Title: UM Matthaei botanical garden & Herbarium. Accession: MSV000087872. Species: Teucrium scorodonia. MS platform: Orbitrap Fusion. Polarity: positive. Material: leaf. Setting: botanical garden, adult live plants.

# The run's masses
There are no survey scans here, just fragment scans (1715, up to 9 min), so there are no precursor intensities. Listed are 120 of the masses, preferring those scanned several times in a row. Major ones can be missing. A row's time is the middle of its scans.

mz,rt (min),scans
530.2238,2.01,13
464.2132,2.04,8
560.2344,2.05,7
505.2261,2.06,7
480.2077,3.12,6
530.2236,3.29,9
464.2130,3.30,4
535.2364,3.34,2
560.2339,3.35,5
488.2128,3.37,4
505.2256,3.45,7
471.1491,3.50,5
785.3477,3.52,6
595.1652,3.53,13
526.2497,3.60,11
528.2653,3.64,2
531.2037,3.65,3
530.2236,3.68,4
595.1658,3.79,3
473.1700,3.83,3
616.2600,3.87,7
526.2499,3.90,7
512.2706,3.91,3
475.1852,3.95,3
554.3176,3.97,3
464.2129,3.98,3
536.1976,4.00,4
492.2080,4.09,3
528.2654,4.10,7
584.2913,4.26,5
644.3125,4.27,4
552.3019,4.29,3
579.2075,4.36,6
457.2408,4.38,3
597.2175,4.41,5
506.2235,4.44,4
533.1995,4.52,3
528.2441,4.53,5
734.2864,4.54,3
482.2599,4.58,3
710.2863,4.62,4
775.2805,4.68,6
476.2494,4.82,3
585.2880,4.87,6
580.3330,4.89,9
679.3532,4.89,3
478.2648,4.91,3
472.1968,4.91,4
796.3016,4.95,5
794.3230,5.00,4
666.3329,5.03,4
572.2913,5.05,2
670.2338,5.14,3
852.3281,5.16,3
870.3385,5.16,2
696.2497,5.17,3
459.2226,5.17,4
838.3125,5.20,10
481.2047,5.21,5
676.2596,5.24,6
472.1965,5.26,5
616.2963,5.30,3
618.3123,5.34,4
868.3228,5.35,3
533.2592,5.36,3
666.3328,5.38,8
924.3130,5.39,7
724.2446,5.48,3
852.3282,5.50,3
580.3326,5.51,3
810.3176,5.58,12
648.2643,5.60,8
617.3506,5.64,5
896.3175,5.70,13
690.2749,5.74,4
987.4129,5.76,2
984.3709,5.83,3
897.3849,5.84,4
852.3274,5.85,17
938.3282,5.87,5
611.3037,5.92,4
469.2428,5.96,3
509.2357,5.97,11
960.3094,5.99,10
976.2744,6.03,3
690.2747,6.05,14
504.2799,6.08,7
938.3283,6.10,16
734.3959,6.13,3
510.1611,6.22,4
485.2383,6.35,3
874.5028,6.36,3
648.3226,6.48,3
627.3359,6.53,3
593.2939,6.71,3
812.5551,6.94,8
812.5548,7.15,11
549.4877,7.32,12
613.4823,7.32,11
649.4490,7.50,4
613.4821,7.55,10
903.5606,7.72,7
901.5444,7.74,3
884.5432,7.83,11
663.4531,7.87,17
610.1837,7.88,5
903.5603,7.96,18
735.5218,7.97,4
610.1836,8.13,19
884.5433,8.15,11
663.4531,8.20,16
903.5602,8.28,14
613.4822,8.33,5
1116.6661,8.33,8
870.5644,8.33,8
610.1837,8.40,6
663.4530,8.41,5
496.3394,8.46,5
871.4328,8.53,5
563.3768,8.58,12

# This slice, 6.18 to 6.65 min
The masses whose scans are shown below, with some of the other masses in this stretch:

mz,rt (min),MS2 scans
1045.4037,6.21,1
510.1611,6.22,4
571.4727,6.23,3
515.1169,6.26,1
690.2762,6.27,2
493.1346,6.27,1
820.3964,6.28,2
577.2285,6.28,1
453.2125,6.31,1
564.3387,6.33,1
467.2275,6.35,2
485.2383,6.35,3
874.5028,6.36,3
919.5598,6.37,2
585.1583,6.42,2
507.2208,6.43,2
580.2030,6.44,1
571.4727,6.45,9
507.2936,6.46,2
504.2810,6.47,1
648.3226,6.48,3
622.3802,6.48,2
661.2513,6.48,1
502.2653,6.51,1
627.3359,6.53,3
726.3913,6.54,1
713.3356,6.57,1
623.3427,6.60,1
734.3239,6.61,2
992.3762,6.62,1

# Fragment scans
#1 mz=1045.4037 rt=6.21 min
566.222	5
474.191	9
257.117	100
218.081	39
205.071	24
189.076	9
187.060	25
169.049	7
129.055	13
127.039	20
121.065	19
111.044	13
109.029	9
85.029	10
Low-mass fragments fit 129.055 C6H9O3+, 121.065 C8H9O+, 111.044 C6H7O2+, 109.029 C6H5O2+, 85.029 C4H5O2+.

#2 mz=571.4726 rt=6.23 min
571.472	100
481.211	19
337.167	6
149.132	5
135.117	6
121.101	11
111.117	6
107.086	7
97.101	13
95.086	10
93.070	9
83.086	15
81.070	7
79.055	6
Ion formula C37H63O4+; adduct and structure open. Estimated probability 0.95. Class: Glycerolipids.

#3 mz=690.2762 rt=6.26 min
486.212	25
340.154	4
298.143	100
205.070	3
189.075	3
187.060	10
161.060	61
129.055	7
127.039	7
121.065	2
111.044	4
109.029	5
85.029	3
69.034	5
Ion C34H44NO14+, likely [M+H]+ of C34H43NO14; structure open. Estimated probability 0.99. Class: Organooxygen compounds.

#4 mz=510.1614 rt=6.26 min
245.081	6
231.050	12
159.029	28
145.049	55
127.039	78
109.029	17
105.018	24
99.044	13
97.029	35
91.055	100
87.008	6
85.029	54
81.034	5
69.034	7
Ion C23H28NO12+, likely [M+NH4]+ of C23H24O12; structure open. Estimated probability 0.99.

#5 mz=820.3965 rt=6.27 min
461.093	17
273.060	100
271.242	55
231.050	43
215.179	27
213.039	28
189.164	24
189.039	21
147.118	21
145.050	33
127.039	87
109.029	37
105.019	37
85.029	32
Ion C38H62NO18+, likely [M+NH4]+ of C38H58O18; structure open. Estimated probability 0.98.

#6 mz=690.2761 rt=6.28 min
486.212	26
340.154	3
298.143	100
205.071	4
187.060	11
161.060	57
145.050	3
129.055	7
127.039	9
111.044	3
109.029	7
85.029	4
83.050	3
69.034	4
Ion C34H44NO14+, likely [M+H]+ of C34H43NO14; structure open. Estimated probability 0.99. Class: Organooxygen compounds.

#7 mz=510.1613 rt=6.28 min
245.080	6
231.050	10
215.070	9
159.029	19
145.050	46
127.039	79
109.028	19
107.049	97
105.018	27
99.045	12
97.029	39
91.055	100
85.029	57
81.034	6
Ion C23H28NO12+, likely [M+NH4]+ of C23H24O12; structure open. Estimated probability 0.99.
Structure candidates for C23H24O12 [M+NH4]+, most likely first: O=C(O)CC(=O)OCC1OC(Oc2ccccc2COC(=O)c2ccccc2O)C(O)C(O)C1O (in silico) (0.11); not listed (0.89)

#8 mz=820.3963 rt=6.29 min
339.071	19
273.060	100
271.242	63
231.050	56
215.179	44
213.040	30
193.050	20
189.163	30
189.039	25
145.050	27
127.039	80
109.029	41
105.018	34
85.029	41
Ion C38H62NO18+, likely [M+NH4]+ of C38H58O18; structure open. Estimated probability 0.96. Class: Prenol lipids.

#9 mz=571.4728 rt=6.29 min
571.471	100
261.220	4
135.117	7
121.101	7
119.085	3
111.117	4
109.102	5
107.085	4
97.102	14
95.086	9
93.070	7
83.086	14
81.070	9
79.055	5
Best ion formula, uncertain: C37H63O4+.

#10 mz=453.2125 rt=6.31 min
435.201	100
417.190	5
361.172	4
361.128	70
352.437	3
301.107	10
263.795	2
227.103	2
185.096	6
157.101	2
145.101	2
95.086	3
Ranked ion formulas (unconfirmed): C22H28F3N4O3+ 0.11.

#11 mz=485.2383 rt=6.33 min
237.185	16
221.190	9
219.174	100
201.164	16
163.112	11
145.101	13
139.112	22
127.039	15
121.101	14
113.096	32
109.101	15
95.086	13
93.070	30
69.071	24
Ion formula C24H37O10+; adduct and structure open. Estimated probability 0.97.

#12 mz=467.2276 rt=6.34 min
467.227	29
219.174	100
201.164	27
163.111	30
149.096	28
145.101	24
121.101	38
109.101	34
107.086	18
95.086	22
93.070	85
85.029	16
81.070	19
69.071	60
Best ion formula, uncertain: C24H35O9+. Estimated probability 0.79.

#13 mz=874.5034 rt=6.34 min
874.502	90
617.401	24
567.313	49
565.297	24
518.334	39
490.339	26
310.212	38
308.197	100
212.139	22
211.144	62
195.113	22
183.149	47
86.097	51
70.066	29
Best ion formula, uncertain: C44H74NO16+. What was isolated is the M+2 isotope of that ion.

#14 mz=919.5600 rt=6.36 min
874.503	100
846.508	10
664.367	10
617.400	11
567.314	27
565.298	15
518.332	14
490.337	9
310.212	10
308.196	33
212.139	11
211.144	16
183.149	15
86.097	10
Mass differences fit C2H7N to 874.503. Low-mass fragments fit 86.097 C5H12N+.

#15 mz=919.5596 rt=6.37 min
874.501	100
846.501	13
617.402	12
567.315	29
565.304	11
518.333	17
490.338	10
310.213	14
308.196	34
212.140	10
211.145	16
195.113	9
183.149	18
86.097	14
Mass differences fit C2H7N to 874.501. Low-mass fragments fit 86.097 C5H12N+.

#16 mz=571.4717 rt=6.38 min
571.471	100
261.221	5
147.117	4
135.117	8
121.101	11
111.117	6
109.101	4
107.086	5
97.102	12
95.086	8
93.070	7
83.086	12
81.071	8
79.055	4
Best ion formula, uncertain: C37H63O4+.

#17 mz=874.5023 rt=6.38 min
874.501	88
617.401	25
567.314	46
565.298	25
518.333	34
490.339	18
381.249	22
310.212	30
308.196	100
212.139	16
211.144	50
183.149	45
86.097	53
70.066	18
Low-mass fragments fit 86.097 C5H12N+, 70.066 C4H8N+.

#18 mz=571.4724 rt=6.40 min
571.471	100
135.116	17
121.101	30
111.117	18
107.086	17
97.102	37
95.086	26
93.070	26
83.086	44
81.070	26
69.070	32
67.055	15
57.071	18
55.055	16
Best ion formula, uncertain: C37H63O4+.

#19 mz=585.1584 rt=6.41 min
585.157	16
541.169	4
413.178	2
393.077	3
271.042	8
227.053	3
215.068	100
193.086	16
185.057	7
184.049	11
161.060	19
Ion C27H30NaO13+, likely [M+Na]+ of C27H30O13; structure open. Estimated probability 0.94.

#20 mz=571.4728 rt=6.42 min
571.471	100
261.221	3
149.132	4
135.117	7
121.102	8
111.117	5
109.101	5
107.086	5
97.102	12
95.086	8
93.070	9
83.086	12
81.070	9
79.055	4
Ion formula C37H63O4+; adduct and structure open. Estimated probability 0.99. Class: Glycerolipids.

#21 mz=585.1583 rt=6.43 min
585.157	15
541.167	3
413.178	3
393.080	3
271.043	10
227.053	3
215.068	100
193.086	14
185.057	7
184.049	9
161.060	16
Ion C27H30NaO13+, likely [M+Na]+ of C27H30O13; structure open. Estimated probability 0.94.

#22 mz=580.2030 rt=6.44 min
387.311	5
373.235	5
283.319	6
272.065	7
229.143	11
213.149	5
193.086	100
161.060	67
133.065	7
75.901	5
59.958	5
Appears at about the same time as scan 19, and together they fit one molecule, C27H30O13, as [M+Na]+ there and [M+NH4]+ here. So this ion is probably C27H34NO13+.

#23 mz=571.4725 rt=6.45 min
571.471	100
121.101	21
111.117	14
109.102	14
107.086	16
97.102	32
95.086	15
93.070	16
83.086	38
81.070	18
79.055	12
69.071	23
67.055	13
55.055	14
Ion formula C37H63O4+; adduct and structure open. Estimated probability 0.99.

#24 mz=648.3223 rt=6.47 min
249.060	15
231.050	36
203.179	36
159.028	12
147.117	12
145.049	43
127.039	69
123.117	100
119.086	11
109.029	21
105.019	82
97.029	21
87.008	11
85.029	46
Ion C30H50NO14+, likely [M+NH4]+ of C30H46O14; structure open. Estimated probability 0.97.

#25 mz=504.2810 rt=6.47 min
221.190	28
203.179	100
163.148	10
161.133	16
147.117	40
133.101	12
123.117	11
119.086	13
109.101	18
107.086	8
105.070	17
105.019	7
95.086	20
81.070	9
Ion C24H42NO10+, likely [M+NH4]+ of C24H38O10; structure open. Estimated probability 0.96. Class: Prenol lipids.

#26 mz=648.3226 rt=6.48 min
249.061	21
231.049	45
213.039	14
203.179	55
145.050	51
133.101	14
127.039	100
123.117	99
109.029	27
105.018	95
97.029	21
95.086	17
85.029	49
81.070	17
Ion C30H50NO14+, likely [M+NH4]+ of C30H46O14; structure open. Estimated probability 0.95.

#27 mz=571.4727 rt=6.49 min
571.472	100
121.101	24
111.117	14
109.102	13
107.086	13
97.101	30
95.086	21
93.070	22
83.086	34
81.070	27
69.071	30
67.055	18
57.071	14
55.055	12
Ion formula C37H63O4+; adduct and structure open. Estimated probability 0.99.

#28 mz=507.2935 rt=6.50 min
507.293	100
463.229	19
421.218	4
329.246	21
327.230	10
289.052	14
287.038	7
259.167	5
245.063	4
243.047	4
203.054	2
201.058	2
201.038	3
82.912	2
Ion C26H44NaO8+, likely [M+Na]+ of C26H44O8; structure open. Estimated probability 0.78.

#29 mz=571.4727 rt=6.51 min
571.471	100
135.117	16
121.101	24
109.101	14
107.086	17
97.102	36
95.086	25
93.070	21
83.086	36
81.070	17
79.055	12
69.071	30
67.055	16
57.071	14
Ion formula C37H63O4+; adduct and structure open. Estimated probability 0.99. Class: Glycerolipids.

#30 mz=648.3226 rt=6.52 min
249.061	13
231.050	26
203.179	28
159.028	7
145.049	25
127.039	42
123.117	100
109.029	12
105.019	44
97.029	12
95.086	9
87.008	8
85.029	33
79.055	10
Ion C30H50NO14+, likely [M+NH4]+ of C30H46O14; structure open. Estimated probability 0.94.

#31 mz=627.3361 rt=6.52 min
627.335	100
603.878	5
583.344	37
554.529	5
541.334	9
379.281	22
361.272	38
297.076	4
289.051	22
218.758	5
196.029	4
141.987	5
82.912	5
Ion C30H52NaO12+, likely [M+Na]+ of C30H52O12; structure open. Estimated probability 0.90.

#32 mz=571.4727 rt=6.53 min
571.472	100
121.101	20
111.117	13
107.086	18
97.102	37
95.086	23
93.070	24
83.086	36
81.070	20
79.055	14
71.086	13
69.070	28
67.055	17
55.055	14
Ion formula C37H63O4+; adduct and structure open. Estimated probability 0.99. Class: Glycerolipids.

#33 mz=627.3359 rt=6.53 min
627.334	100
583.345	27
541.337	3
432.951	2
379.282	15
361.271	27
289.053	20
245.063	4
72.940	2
Ion C30H52NaO12+, likely [M+Na]+ of C30H52O12; structure open. Estimated probability 0.92.

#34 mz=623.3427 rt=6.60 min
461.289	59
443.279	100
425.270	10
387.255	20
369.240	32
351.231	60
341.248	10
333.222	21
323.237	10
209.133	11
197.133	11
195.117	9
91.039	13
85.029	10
Ion formula C33H51O11+; adduct and structure open. Estimated probability 0.99.

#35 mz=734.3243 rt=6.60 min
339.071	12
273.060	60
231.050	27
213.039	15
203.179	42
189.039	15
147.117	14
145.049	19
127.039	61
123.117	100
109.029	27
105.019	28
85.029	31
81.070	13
Ion C33H52NO17+, likely [M+NH4]+ of C33H48O17; structure open. Estimated probability 0.98. Class: Prenol lipids.

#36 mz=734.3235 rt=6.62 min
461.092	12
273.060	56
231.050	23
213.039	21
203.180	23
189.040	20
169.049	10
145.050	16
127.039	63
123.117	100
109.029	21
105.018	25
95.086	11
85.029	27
Ion C33H52NO17+, likely [M+NH4]+ of C33H48O17; structure open. Estimated probability 0.99. Class: Prenol lipids.

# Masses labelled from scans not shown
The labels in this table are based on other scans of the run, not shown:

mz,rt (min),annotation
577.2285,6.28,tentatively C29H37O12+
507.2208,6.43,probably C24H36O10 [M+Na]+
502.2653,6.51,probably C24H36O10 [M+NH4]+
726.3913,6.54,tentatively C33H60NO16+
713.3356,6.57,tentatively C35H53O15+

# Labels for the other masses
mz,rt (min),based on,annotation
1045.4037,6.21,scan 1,unlabelled
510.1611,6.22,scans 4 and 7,probably C23H24O12 [M+NH4]+
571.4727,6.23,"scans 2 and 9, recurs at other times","C37H63O4+ (perhaps background, or a peak's tail)"
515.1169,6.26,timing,probably [M+Na]+ of the molecule that gives 510.1611 (C23H24O12)
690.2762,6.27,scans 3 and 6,probably C34H43NO14 [M+H]+
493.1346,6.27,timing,probably [M+H]+ of the molecule that gives 510.1611 (C23H24O12)
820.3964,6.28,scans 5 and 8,probably C38H58O18 [M+NH4]+
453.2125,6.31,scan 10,unlabelled
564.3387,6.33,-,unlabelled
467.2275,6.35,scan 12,tentatively C24H35O9+
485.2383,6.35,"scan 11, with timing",probably [M+H]+ of the molecule that gives 507.2208 (C24H36O10)
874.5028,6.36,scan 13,perhaps an isotope peak of C44H74NO16+
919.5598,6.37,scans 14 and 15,unlabelled
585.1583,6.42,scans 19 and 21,probably C27H30O13 [M+Na]+
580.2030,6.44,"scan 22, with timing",probably [M+NH4]+ of the molecule that gives 585.1583 (C27H30O13)
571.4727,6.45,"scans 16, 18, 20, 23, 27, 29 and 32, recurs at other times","tentatively C37H63O4+ (perhaps background, or a peak's tail)"
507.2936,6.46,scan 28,probably C26H44O8 [M+Na]+
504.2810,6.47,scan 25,probably C24H38O10 [M+NH4]+
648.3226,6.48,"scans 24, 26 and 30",probably C30H46O14 [M+NH4]+
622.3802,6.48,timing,probably [M+NH4]+ of the molecule that gives 627.3359 (C30H52O12)
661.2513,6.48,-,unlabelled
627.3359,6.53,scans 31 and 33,probably C30H52O12 [M+Na]+
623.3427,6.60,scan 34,C33H51O11+
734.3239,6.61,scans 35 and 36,probably C33H48O17 [M+NH4]+
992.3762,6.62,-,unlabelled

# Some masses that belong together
- At 6.22 min, 3 masses probably come from one molecule, C23H24O12: 510.1611 [M+NH4]+, 493.1346 [M+H]+ and 515.1169 [M+Na]+.
- At 6.42 min, 2 masses probably come from one molecule, C27H30O13: 585.1583 [M+Na]+ and 580.2030 [M+NH4]+.
- At 6.43 min, 2 masses probably come from one molecule, C24H36O10: 507.2208 [M+Na]+ and 485.2383 [M+H]+.
- At 6.53 min, 2 masses probably come from one molecule, C30H52O12: 627.3359 [M+Na]+ and 622.3802 [M+NH4]+.